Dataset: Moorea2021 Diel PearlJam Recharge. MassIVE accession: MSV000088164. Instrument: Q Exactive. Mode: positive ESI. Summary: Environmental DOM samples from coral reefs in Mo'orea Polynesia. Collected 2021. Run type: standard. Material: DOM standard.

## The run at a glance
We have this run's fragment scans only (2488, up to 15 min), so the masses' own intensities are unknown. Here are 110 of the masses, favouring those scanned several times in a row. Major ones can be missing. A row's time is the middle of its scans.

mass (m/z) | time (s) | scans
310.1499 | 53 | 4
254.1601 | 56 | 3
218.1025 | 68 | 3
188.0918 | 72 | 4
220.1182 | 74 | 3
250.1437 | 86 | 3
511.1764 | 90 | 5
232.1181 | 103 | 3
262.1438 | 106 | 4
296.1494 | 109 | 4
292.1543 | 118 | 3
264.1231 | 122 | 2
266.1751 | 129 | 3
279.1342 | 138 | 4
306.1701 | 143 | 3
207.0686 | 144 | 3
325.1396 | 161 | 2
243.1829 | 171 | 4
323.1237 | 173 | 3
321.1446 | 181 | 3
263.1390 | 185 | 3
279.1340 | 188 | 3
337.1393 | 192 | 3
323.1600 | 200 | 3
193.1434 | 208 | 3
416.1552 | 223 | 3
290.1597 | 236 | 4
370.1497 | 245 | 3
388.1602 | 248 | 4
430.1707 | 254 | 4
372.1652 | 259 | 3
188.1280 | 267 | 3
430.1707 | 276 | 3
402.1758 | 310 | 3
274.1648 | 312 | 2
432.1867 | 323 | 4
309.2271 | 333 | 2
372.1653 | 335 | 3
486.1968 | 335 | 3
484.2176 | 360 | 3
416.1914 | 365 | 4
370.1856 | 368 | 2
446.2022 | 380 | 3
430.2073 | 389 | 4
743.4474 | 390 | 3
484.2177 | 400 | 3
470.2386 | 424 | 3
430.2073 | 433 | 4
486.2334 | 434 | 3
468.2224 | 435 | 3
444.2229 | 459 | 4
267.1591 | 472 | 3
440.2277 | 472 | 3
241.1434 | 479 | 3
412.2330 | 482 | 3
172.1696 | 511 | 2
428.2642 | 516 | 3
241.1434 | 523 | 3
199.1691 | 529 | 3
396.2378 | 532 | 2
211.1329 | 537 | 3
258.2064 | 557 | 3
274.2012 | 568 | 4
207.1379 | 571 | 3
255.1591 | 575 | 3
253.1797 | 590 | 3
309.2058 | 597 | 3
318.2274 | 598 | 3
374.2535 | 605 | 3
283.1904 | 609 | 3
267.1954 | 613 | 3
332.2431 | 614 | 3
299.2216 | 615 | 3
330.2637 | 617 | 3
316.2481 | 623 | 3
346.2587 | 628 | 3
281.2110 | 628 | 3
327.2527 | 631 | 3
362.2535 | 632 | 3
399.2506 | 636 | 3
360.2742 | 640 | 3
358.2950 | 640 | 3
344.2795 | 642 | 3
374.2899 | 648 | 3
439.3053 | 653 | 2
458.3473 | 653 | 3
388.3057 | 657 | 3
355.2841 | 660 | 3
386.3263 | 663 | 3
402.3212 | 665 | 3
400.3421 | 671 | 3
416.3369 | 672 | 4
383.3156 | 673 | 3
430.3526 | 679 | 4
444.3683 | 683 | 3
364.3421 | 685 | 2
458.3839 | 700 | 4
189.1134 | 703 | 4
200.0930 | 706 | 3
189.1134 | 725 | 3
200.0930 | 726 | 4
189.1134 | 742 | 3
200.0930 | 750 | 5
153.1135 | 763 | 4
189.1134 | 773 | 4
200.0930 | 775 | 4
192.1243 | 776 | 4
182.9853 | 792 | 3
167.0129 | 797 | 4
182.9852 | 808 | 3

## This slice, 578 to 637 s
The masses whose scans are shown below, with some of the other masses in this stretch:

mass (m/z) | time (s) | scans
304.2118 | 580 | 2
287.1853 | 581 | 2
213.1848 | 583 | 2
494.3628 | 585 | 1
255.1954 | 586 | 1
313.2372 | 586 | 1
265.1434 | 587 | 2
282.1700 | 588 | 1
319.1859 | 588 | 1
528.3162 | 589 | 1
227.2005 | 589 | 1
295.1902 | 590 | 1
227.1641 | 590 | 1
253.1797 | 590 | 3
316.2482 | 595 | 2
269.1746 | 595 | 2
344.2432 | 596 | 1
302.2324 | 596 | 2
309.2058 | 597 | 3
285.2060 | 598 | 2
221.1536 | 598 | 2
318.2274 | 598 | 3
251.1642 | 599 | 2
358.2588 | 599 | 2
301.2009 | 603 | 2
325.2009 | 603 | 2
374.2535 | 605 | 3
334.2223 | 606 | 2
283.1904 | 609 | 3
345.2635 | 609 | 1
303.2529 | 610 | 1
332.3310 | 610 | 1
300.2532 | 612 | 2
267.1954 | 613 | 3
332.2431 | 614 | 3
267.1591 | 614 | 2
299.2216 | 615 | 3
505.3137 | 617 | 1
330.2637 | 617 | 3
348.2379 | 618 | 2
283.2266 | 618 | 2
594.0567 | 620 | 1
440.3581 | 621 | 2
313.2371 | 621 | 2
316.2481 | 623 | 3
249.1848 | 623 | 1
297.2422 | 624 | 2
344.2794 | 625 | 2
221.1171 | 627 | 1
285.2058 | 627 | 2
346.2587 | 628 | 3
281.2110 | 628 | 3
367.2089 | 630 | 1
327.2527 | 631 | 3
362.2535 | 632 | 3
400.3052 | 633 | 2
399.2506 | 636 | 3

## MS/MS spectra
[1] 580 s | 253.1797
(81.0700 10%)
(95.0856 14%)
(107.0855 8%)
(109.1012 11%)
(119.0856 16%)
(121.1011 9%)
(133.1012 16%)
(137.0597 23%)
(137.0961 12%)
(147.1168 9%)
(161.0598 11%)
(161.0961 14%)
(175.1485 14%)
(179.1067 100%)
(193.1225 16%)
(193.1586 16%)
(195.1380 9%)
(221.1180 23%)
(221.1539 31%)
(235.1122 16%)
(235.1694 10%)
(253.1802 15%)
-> Ion formula C15H25O3+; adduct and structure open. Estimated probability 1.00.
Annotated peaks:
- 253.1802 C15H25O3+ (precursor)
- 235.1694 C15H23O2+ (H2O lost)
- 221.1539 C14H21O2+ (CH4O lost)
- 195.1380 C12H19O2+ (C3H6O lost)
- 193.1586 C13H21O+ (C2H4O2 lost)
- 193.1225 C12H17O2+ (C3H8O lost)
- 179.1067 C11H15O2+ (C4H10O lost)
- 175.1485 C13H19+ (C2H6O3 lost)
- 147.1168 C11H15+ (C4H10O3 lost)
- 137.0961 C9H13O+ (C6H12O2 lost)
- 137.0597 C8H9O2+ (C7H16O lost)
- 133.1012 C10H13+ (C5H12O3 lost)
- 121.1011 C9H13+ (C6H12O3 lost)
- 119.0856 C9H11+ (C6H14O3 lost)
- 109.1012 C8H13+ (C7H12O3 lost)
- 107.0855 C8H11+ (C7H14O3 lost)
- 95.0856 C7H11+ (C8H14O3 lost)
- 81.0700 C6H9+ (C9H16O3 lost)

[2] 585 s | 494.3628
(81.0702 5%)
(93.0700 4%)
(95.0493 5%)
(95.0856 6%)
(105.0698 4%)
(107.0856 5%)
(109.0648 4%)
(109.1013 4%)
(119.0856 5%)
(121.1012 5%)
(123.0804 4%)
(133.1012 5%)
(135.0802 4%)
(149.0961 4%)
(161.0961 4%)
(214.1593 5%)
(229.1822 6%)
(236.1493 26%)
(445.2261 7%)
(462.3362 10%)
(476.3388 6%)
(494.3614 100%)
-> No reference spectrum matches. No formula scored well. Precursor loses CH4O to 462.3362. Low-mass fragments fit 149.0961 C10H13O+, 135.0802 C9H11O+, 133.1012 C10H13+, 123.0804 C8H11O+, 121.1012 C9H13+, 119.0856 C9H11+, 109.1013 C8H13+, 109.0648 C7H9O+, 107.0856 C8H11+, 105.0698 C8H9+, 95.0856 C7H11+, 95.0493 C6H7O+, 93.0700 C7H9+, 81.0702 C6H9+.

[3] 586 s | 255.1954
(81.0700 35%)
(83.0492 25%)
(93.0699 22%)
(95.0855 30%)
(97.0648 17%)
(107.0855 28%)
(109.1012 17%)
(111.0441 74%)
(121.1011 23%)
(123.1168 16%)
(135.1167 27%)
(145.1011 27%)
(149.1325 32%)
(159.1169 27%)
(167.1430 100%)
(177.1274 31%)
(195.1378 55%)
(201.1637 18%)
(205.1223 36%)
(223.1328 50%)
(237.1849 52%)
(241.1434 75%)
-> Ion formula C15H27O3+; adduct and structure open. Estimated probability 0.99.
Annotated peaks:
- 237.1849 C15H25O2+ (H2O lost)
- 201.1637 C15H21+ (3 H2O lost)
- 195.1378 C12H19O2+ (C3H8O lost)
- 177.1274 C12H17O+
- 167.1430 C11H19O+ (C4H8O2 lost)
- 159.1169 C12H15+
- 149.1325 C11H17+ (C4H10O3 lost)
- 135.1167 C10H15+ (C5H12O3 lost)
- 123.1168 C9H15+ (C6H12O3 lost)
- 121.1011 C9H13+ (C6H14O3 lost)
- 111.0441 C6H7O2+ (C9H20O lost)
- 109.1012 C8H13+ (C7H14O3 lost)
- 107.0855 C8H11+ (C7H16O3 lost)
- 97.0648 C6H9O+ (C9H18O2 lost)
- 95.0855 C7H11+ (C8H16O3 lost)
- 93.0699 C7H9+ (C8H18O3 lost)
- 83.0492 C5H7O+ (C10H20O2 lost)
- 81.0700 C6H9+ (C9H18O3 lost)

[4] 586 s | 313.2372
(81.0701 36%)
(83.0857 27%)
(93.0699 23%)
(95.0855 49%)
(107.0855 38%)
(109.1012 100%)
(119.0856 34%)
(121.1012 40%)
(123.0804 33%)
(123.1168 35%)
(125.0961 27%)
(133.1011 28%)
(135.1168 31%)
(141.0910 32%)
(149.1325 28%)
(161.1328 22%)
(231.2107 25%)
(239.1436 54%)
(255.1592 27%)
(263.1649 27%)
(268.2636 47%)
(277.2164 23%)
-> Likely formula C18H32O4 ([M+H]+, ion C18H33O4+). Estimated probability 0.84.
Annotated peaks:
- 277.2164 C18H29O2+ (2 H2O lost)
- 255.1592 C14H23O4+ (C4H10 lost)
- 231.2107 C17H27+
- 161.1328 C12H17+
- 149.1325 C11H17+ (C7H16O4 lost)
- 141.0910 C8H13O2+ (C10H20O2 lost)
- 135.1168 C10H15+ (C8H18O4 lost)
- 133.1011 C10H13+
- 125.0961 C8H13O+ (C10H20O3 lost)
- 123.1168 C9H15+ (C9H18O4 lost)
- 123.0804 C8H11O+ (C10H22O3 lost)
- 121.1012 C9H13+ (C9H20O4 lost)
- 119.0856 C9H11+
- 109.1012 C8H13+
- 107.0855 C8H11+
- 95.0855 C7H11+
- 93.0699 C7H9+
- 83.0857 C6H11+
- 81.0701 C6H9+

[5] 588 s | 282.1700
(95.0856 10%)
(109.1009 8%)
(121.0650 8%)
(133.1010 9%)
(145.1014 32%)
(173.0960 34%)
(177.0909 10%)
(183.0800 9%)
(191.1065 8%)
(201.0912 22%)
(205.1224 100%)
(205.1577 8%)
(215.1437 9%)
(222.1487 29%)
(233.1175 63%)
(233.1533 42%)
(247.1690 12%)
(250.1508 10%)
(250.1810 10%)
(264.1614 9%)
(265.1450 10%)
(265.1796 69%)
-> Tentative composition C15H24NO4+. Another ion of the same compound would help confirm this. Estimated probability 0.90.
Annotated peaks:
- 233.1175 C14H17O3+
- 222.1487 C13H20NO2+ (C2H4O2 lost)
- 205.1224 C13H17O2+ (C2H7NO2 lost)
- 201.0912 C13H13O2+
- 191.1065 C12H15O2+ (C3H9NO2 lost)
- 183.0800 C13H11O+
- 177.0909 C11H13O2+ (C4H11NO2 lost)
- 173.0960 C12H13O+
- 145.1014 C11H13+ (C4H11NO4 lost)
- 133.1010 C10H13+ (C5H11NO4 lost)
- 121.0650 C8H9O+ (C7H15NO3 lost)
- 109.1009 C8H13+ (C7H11NO4 lost)
- 95.0856 C7H11+ (C8H13NO4 lost)

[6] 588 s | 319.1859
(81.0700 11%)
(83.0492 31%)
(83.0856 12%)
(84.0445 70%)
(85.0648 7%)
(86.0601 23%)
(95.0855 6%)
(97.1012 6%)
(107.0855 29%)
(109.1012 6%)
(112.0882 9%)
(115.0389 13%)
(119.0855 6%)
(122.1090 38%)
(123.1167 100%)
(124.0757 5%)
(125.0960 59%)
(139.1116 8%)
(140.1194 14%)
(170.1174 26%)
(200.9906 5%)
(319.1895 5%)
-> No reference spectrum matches. Formula candidates: C14H27N2O6+, score 0.52. Top candidate: [M+H]+ of C14H26N2O6. Assuming C14H27N2O6+: assigned product ions: 170.1174 C9H16NO2+, 139.1116 C9H15O+, 125.0960 C8H13O+, 124.0757 C7H10NO+, 123.1167 C9H15+, 119.0855 C9H11+, 115.0389 C5H7O3+, 109.1012 C8H13+, 107.0855 C8H11+, 97.1012 C7H13+, 95.0855 C7H11+, 86.0601 C4H8NO+, 85.0648 C5H9O+, 84.0445 C4H6NO+, 83.0856 C6H11+, 83.0492 C5H7O+, 81.0700 C6H9+.

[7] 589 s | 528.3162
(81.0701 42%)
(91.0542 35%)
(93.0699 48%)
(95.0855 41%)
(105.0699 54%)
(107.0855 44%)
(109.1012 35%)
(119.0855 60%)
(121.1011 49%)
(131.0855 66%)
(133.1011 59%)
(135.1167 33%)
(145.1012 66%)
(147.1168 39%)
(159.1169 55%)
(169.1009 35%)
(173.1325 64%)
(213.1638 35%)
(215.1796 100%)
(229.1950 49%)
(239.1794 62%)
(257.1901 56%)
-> Tentative composition C27H46NO9+. Estimated probability 0.60.
Annotated peaks:
- 257.1901 C18H25O+
- 239.1794 C18H23+
- 229.1950 C17H25+
- 215.1796 C16H23+
- 213.1638 C16H21+
- 173.1325 C13H17+
- 169.1009 C13H13+
- 159.1169 C12H15+
- 147.1168 C11H15+
- 145.1012 C11H13+
- 135.1167 C10H15+
- 133.1011 C10H13+
- 131.0855 C10H11+
- 121.1011 C9H13+
- 119.0855 C9H11+
- 109.1012 C8H13+
- 107.0855 C8H11+
- 105.0699 C8H9+
- 95.0855 C7H11+
- 93.0699 C7H9+
- 91.0542 C7H7+
- 81.0701 C6H9+

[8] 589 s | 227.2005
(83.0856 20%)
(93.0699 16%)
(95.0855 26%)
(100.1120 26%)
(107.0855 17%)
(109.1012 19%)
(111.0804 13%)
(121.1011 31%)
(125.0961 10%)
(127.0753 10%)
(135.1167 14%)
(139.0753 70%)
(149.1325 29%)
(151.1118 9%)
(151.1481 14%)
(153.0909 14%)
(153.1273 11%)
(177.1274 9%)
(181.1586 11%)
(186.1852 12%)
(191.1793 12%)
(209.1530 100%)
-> Likely formula C14H26O2 ([M+H]+, ion C14H27O2+). Estimated probability 0.94.
Annotated peaks:
- 191.1793 C14H23+ (2 H2O lost)
- 181.1586 C12H21O+ (C2H6O lost)
- 153.1273 C10H17O+ (C4H10O lost)
- 151.1481 C11H19+ (C3H8O2 lost)
- 149.1325 C11H17+
- 127.0753 C7H11O2+ (C7H16 lost)
- 125.0961 C8H13O+ (C6H14O lost)
- 121.1011 C9H13+
- 111.0804 C7H11O+ (C7H16O lost)
- 109.1012 C8H13+ (C6H14O2 lost)
- 107.0855 C8H11+
- 95.0855 C7H11+ (C7H16O2 lost)
- 93.0699 C7H9+
- 83.0856 C6H11+ (C8H16O2 lost)

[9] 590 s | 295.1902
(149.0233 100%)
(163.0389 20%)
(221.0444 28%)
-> Tentative composition C17H27O4+. Estimated probability 0.55.
Annotated peaks:
- 149.0233 C8H5O3+

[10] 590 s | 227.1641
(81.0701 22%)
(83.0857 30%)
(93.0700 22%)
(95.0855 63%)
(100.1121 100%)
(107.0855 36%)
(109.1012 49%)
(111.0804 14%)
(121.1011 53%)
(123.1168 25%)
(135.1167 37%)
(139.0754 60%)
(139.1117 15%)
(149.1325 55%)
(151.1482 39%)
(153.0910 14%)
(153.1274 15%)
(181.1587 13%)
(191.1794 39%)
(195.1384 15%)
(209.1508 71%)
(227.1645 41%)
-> Likely formula C13H22O3 ([M+H]+, ion C13H23O3+). Estimated probability 0.92.
Annotated peaks:
- 227.1645 C13H23O3+ (precursor)
- 195.1384 C12H19O2+ (CH4O lost)
- 181.1587 C12H21O+ (CH2O2 lost)
- 153.1274 C10H17O+ (C3H6O2 lost)
- 153.0910 C9H13O2+ (C4H10O lost)
- 151.1482 C11H19+ (C2H4O3 lost)
- 149.1325 C11H17+ (C2H6O3 lost)
- 139.1117 C9H15O+ (C4H8O2 lost)
- 139.0754 C8H11O2+ (C5H12O lost)
- 135.1167 C10H15+ (C3H8O3 lost)
- 123.1168 C9H15+ (C4H8O3 lost)
- 121.1011 C9H13+ (C4H10O3 lost)
- 111.0804 C7H11O+ (C6H12O2 lost)
- 109.1012 C8H13+ (C5H10O3 lost)
- 107.0855 C8H11+ (C5H12O3 lost)
- 95.0855 C7H11+ (C6H12O3 lost)
- 93.0700 C7H9+ (C6H14O3 lost)
- 83.0857 C6H11+ (C7H12O3 lost)
- 81.0701 C6H9+ (C7H14O3 lost)

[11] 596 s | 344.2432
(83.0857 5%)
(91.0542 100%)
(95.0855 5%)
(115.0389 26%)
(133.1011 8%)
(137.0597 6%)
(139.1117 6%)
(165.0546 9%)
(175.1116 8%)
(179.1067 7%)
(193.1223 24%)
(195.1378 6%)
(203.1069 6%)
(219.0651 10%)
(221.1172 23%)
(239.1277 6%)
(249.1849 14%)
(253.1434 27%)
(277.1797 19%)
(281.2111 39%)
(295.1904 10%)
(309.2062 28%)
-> Likely formula C18H30O5 ([M+NH4]+, ion C18H34NO5+). Estimated probability 0.86.
Annotated peaks:
- 309.2062 C18H29O4+ (H2O + NH3 lost)
- 295.1904 C17H27O4+
- 281.2111 C17H29O3+ (CH5NO2 lost)
- 277.1797 C17H25O3+
- 249.1849 C16H25O2+
- 195.1378 C12H19O2+ (C6H15NO3 lost)
- 179.1067 C11H15O2+
- 175.1116 C12H15O+
- 165.0546 C9H9O3+
- 139.1117 C9H15O+
- 137.0597 C8H9O2+
- 133.1011 C10H13+
- 115.0389 C5H7O3+
- 95.0855 C7H11+
- 91.0542 C7H7+
- 83.0857 C6H11+

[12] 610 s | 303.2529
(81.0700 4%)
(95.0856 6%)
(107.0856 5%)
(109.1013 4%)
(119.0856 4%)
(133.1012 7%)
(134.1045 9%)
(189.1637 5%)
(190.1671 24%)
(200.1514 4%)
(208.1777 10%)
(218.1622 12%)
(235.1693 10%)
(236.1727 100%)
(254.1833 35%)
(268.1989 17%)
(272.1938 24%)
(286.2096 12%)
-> Likely formula C17H34O4 ([M+H]+, ion C17H35O4+). Some main peaks are unassigned, so the spectrum may be mixed.

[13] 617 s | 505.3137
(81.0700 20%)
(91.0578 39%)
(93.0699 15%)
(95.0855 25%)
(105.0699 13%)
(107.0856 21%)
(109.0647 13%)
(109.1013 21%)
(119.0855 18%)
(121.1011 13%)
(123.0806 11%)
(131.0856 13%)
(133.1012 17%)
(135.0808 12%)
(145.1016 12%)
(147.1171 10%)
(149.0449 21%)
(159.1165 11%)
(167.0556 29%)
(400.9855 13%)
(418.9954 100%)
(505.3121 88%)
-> Ion formula C27H46NaO7+; adduct and structure open. Another ion of the same compound would help confirm this. Estimated probability 0.97.
Annotated peaks:
- 505.3121 C27H46NaO7+ (precursor)
- 167.0556 C5H11O6+
- 159.1165 C12H15+
- 149.0449 C5H9O5+
- 147.1171 C11H15+
- 145.1016 C11H13+
- 135.0808 C9H11O+
- 133.1012 C10H13+
- 131.0856 C10H11+
- 123.0806 C8H11O+
- 121.1011 C9H13+
- 119.0855 C9H11+
- 109.1013 C8H13+
- 109.0647 C7H9O+
- 107.0856 C8H11+
- 105.0699 C8H9+
- 95.0855 C7H11+
- 93.0699 C7H9+
- 81.0700 C6H9+

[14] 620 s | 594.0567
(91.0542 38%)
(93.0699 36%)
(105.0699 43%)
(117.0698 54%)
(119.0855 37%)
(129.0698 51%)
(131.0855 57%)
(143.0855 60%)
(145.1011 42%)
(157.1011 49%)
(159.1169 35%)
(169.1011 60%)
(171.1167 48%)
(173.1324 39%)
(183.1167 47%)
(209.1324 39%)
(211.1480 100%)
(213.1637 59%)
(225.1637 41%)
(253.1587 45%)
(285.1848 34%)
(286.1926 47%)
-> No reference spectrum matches. No formula scored well. Low-mass fragments fit 173.1324 C13H17+, 171.1167 C13H15+, 169.1011 C13H13+, 159.1169 C12H15+, 157.1011 C12H13+, 145.1011 C11H13+, 143.0855 C11H11+, 131.0855 C10H11+, 129.0698 C10H9+, 119.0855 C9H11+, 117.0698 C9H9+, 105.0699 C8H9+, 93.0699 C7H9+, 91.0542 C7H7+.

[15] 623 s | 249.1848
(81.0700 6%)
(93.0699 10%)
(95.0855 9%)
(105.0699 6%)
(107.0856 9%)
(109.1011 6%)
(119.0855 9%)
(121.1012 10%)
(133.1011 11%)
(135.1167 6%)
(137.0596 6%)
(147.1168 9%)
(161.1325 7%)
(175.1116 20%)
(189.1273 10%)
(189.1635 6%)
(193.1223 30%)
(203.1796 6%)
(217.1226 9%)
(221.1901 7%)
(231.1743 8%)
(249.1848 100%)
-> Ion formula C16H25O2+; adduct and structure open. Estimated probability 1.00.
Annotated peaks:
- 249.1848 C16H25O2+ (precursor)
- 231.1743 C16H23O+ (H2O lost)
- 221.1901 C15H25O+ (CO lost)
- 203.1796 C15H23+ (CH2O2 lost)
- 193.1223 C12H17O2+ (C4H8 lost)
- 189.1635 C14H21+ (C2H4O2 lost)
- 189.1273 C13H17O+ (C3H8O lost)
- 175.1116 C12H15O+ (C4H10O lost)
- 161.1325 C12H17+ (C4H8O2 lost)
- 147.1168 C11H15+ (C5H10O2 lost)
- 137.0596 C8H9O2+ (C8H16 lost)
- 135.1167 C10H15+ (C6H10O2 lost)
- 133.1011 C10H13+ (C6H12O2 lost)
- 121.1012 C9H13+ (C7H12O2 lost)
- 119.0855 C9H11+ (C7H14O2 lost)
- 109.1011 C8H13+ (C8H12O2 lost)
- 107.0856 C8H11+ (C8H14O2 lost)
- 105.0699 C8H9+ (C8H16O2 lost)
- 95.0855 C7H11+ (C9H14O2 lost)
- 93.0699 C7H9+ (C9H16O2 lost)
- 81.0700 C6H9+ (C10H16O2 lost)

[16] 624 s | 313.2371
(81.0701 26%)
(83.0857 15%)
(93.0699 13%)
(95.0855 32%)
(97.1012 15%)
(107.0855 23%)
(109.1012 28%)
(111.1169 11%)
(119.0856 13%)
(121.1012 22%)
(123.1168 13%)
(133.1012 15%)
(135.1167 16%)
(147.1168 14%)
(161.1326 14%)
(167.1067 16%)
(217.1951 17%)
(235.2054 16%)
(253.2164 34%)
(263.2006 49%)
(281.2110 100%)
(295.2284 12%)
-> Ion formula C18H33O4+; adduct and structure open. Estimated probability 1.00.
Annotated peaks:
- 281.2110 C17H29O3+ (CH4O lost)
- 263.2006 C17H27O2+
- 253.2164 C16H29O2+ (C2H4O2 lost)
- 235.2054 C16H27O+ (C2H6O3 lost)
- 217.1951 C16H25+
- 167.1067 C10H15O2+ (C8H18O2 lost)
- 161.1326 C12H17+
- 147.1168 C11H15+
- 135.1167 C10H15+ (C8H18O4 lost)
- 133.1012 C10H13+
- 123.1168 C9H15+ (C9H18O4 lost)
- 121.1012 C9H13+ (C9H20O4 lost)
- 119.0856 C9H11+
- 111.1169 C8H15+
- 109.1012 C8H13+
- 107.0855 C8H11+
- 97.1012 C7H13+
- 95.0855 C7H11+
- 93.0699 C7H9+
- 83.0857 C6H11+
- 81.0701 C6H9+

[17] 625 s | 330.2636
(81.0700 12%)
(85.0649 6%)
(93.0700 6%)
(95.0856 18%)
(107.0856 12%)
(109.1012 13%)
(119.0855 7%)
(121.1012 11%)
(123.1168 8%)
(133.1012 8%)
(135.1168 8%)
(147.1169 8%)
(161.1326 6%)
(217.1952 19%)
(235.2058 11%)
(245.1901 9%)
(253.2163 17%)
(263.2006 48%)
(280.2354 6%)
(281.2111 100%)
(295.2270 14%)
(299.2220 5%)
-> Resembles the [M+NH4]+ spectrum of Nephrosteranic acid (CCCCCCCCCCCC1OC(=O)C(C)C1C(=O)O, m/z 316.2482); the precursor differs by +CH2. That gives C18H32O4 ([M+NH4]+). The scaffold is a hypothesis.
Annotated peaks:
- 299.2220 C17H31O4+ (CH5N lost)
- 295.2270 C18H31O3+ (H2O + NH3 lost)
- 281.2111 C17H29O3+
- 263.2006 C17H27O2+
- 253.2163 C16H29O2+ (C2H7NO2 lost)
- 245.1901 C17H25O+
- 235.2058 C16H27O+
- 217.1952 C16H25+
- 161.1326 C12H17+
- 147.1169 C11H15+
- 135.1168 C10H15+
- 133.1012 C10H13+
- 123.1168 C9H15+
- 121.1012 C9H13+
- 119.0855 C9H11+
- 109.1012 C8H13+
- 107.0856 C8H11+
- 95.0856 C7H11+
- 93.0700 C7H9+
- 81.0700 C6H9+

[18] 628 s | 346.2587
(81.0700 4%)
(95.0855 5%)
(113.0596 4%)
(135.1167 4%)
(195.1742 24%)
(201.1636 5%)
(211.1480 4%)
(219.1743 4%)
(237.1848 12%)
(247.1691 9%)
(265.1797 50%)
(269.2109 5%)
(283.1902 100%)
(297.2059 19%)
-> Likely formula C18H32O5 ([M+NH4]+, ion C18H36NO5+). Estimated probability 0.98.
Annotated peaks:
- 297.2059 C17H29O4+
- 283.1902 C16H27O4+
- 269.2109 C16H29O3+ (C2H7NO2 lost)
- 265.1797 C16H25O3+
- 247.1691 C16H23O2+
- 237.1848 C15H25O2+
- 219.1743 C15H23O+
- 201.1636 C15H21+
- 195.1742 C13H23O+ (C5H13NO4 lost)
- 135.1167 C10H15+
- 113.0596 C6H9O2+
- 95.0855 C7H11+
- 81.0700 C6H9+

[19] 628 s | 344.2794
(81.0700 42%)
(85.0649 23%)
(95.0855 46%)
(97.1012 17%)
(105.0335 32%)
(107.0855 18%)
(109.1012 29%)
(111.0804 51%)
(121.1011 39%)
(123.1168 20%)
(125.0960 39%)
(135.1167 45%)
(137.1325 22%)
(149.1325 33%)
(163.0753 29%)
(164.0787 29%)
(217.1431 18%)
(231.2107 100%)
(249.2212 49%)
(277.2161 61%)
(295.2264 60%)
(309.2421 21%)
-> Ion formula C19H38NO4+; adduct and structure open. Estimated probability 1.00.
Annotated peaks:
- 309.2421 C19H33O3+ (H2O + NH3 lost)
- 295.2264 C18H31O3+
- 277.2161 C18H29O2+
- 249.2212 C17H29O+
- 231.2107 C17H27+
- 217.1431 C11H21O4+ (C8H17N lost)
- 163.0753 C10H11O2+
- 149.1325 C11H17+
- 137.1325 C10H17+
- 135.1167 C10H15+
- 125.0960 C8H13O+
- 123.1168 C9H15+
- 121.1011 C9H13+
- 111.0804 C7H11O+
- 109.1012 C8H13+
- 107.0855 C8H11+
- 105.0335 C7H5O+
- 97.1012 C7H13+
- 95.0855 C7H11+
- 85.0649 C5H9O+
- 81.0700 C6H9+

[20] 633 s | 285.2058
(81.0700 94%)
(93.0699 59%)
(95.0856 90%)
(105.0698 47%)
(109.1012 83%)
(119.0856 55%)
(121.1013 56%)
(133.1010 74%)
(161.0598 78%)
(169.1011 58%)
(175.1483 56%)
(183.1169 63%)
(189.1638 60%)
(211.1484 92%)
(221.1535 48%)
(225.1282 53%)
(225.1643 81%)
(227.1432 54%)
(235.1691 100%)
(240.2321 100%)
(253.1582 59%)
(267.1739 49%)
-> Ion formula C16H29O4+; adduct and structure open. Estimated probability 0.96.
Annotated peaks:
- 235.1691 C15H23O2+
- 221.1535 C14H21O2+
- 189.1638 C14H21+
- 183.1169 C14H15+
- 175.1483 C13H19+
- 169.1011 C13H13+
- 133.1010 C10H13+
- 121.1013 C9H13+ (C7H16O4 lost)
- 119.0856 C9H11+
- 109.1012 C8H13+ (C8H16O4 lost)
- 105.0698 C8H9+
- 95.0856 C7H11+ (C9H18O4 lost)
- 93.0699 C7H9+ (C9H20O4 lost)
- 81.0700 C6H9+

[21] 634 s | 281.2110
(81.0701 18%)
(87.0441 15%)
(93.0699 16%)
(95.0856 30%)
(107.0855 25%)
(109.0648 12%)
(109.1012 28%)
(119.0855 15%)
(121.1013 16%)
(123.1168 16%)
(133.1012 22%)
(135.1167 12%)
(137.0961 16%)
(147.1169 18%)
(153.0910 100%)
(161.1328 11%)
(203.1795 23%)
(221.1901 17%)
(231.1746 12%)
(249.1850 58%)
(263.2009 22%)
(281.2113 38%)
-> Ion formula C17H29O3+; adduct and structure open. Estimated probability 0.99.
Annotated peaks:
- 281.2113 C17H29O3+ (precursor)
- 263.2009 C17H27O2+ (H2O lost)
- 249.1850 C16H25O2+ (CH4O lost)
- 231.1746 C16H23O+
- 221.1901 C15H25O+ (C2H4O2 lost)
- 203.1795 C15H23+ (C2H6O3 lost)
- 161.1328 C12H17+ (C5H12O3 lost)
- 153.0910 C9H13O2+ (C8H16O lost)
- 147.1169 C11H15+ (C6H14O3 lost)
- 137.0961 C9H13O+ (C8H16O2 lost)
- 135.1167 C10H15+ (C7H14O3 lost)
- 133.1012 C10H13+ (C7H16O3 lost)
- 123.1168 C9H15+ (C8H14O3 lost)
- 121.1013 C9H13+ (C8H16O3 lost)
- 119.0855 C9H11+ (C8H18O3 lost)
- 109.1012 C8H13+ (C9H16O3 lost)
- 109.0648 C7H9O+ (C10H20O2 lost)
- 107.0855 C8H11+ (C9H18O3 lost)
- 95.0856 C7H11+ (C10H18O3 lost)
- 93.0699 C7H9+ (C10H20O3 lost)
- 87.0441 C4H7O2+ (C13H22O lost)
- 81.0701 C6H9+

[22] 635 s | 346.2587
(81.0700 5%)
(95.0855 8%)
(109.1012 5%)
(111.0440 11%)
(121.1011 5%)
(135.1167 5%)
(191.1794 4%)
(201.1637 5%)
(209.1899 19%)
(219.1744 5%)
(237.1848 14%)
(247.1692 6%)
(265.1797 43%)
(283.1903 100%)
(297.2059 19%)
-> Likely formula C18H32O5 ([M+NH4]+, ion C18H36NO5+). Estimated probability 0.99.
Annotated peaks:
- 297.2059 C17H29O4+
- 283.1903 C16H27O4+
- 265.1797 C16H25O3+
- 247.1692 C16H23O2+
- 237.1848 C15H25O2+
- 219.1744 C15H23O+
- 209.1899 C14H25O+ (C4H11NO4 lost)
- 201.1637 C15H21+
- 135.1167 C10H15+
- 121.1011 C9H13+
- 111.0440 C6H7O2+
- 109.1012 C8H13+
- 95.0855 C7H11+
- 81.0700 C6H9+

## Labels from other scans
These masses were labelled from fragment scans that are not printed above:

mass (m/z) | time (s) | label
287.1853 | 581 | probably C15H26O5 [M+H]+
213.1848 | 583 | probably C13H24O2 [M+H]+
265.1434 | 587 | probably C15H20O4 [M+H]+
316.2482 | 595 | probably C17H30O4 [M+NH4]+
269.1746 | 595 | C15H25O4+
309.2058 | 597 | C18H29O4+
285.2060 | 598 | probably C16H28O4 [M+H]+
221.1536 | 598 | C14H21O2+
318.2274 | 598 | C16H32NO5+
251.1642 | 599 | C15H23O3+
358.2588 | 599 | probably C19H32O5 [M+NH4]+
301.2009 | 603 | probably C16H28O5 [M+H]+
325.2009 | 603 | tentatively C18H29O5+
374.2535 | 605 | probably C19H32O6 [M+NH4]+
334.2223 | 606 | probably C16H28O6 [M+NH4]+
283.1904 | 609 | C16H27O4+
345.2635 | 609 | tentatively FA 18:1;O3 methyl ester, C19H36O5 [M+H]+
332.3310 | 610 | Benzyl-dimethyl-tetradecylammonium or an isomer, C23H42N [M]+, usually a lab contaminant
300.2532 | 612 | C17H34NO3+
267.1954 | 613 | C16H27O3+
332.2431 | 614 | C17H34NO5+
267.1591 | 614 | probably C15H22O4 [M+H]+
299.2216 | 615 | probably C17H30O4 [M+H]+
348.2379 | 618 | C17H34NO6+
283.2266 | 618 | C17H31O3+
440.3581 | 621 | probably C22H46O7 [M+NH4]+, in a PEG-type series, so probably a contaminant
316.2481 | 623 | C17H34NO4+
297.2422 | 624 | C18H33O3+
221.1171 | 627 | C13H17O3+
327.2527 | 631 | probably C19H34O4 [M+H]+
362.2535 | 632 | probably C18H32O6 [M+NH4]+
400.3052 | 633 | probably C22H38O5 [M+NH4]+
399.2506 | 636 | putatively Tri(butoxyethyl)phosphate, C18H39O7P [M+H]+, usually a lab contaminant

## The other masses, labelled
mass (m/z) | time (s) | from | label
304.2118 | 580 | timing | probably [M+NH4]+ of the molecule that gives 287.1853 (C15H26O5)
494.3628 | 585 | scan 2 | not assigned
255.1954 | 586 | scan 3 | C15H27O3+
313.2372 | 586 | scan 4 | probably C18H32O4 [M+H]+
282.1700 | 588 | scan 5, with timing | probably [M+NH4]+ of the molecule that gives 265.1434 (C15H20O4)
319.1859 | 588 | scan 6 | not assigned
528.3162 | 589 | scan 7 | tentatively C27H46NO9+
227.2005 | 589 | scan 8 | probably C14H26O2 [M+H]+
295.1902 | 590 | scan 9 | tentatively C17H27O4+
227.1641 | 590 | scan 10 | probably C13H22O3 [M+H]+
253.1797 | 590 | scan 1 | C15H25O3+
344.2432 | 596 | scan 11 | probably C18H30O5 [M+NH4]+
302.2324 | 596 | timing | probably [M+NH4]+ of the molecule that gives 285.2060 (C16H28O4)
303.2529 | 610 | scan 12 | probably C17H34O4 [M+H]+ (the spectrum may be mixed)
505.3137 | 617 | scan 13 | probably C27H46NaO7+
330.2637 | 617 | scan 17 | probably C18H32O4 [M+NH4]+
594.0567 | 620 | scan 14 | not assigned
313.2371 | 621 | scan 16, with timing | probably [M+H]+ of the molecule that gives 330.2637 (C18H32O4)
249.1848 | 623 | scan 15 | C16H25O2+
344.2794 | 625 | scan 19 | C19H38NO4+
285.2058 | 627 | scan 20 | C16H29O4+
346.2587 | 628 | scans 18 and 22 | probably C18H32O5 [M+NH4]+
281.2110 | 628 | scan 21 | C17H29O3+
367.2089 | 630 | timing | probably [M+Na]+ of the molecule that gives 362.2535 (C18H32O6)

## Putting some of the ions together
- At 581 s, 2 masses probably come from one molecule, C15H26O5: 287.1853 [M+H]+ and 304.2118 [M+NH4]+.
- At 587 s, 2 masses probably come from one molecule, C15H20O4: 265.1434 [M+H]+ and 282.1700 [M+NH4]+.
- At 598 s, 2 masses probably come from one molecule, C16H28O4: 285.2060 [M+H]+ and 302.2324 [M+NH4]+.
- At 617 s, 2 masses probably come from one molecule, C18H32O4: 330.2637 [M+NH4]+ and 313.2371 [M+H]+.
- At 632 s, 2 masses probably come from one molecule, C18H32O6: 362.2535 [M+NH4]+ and 367.2089 [M+Na]+.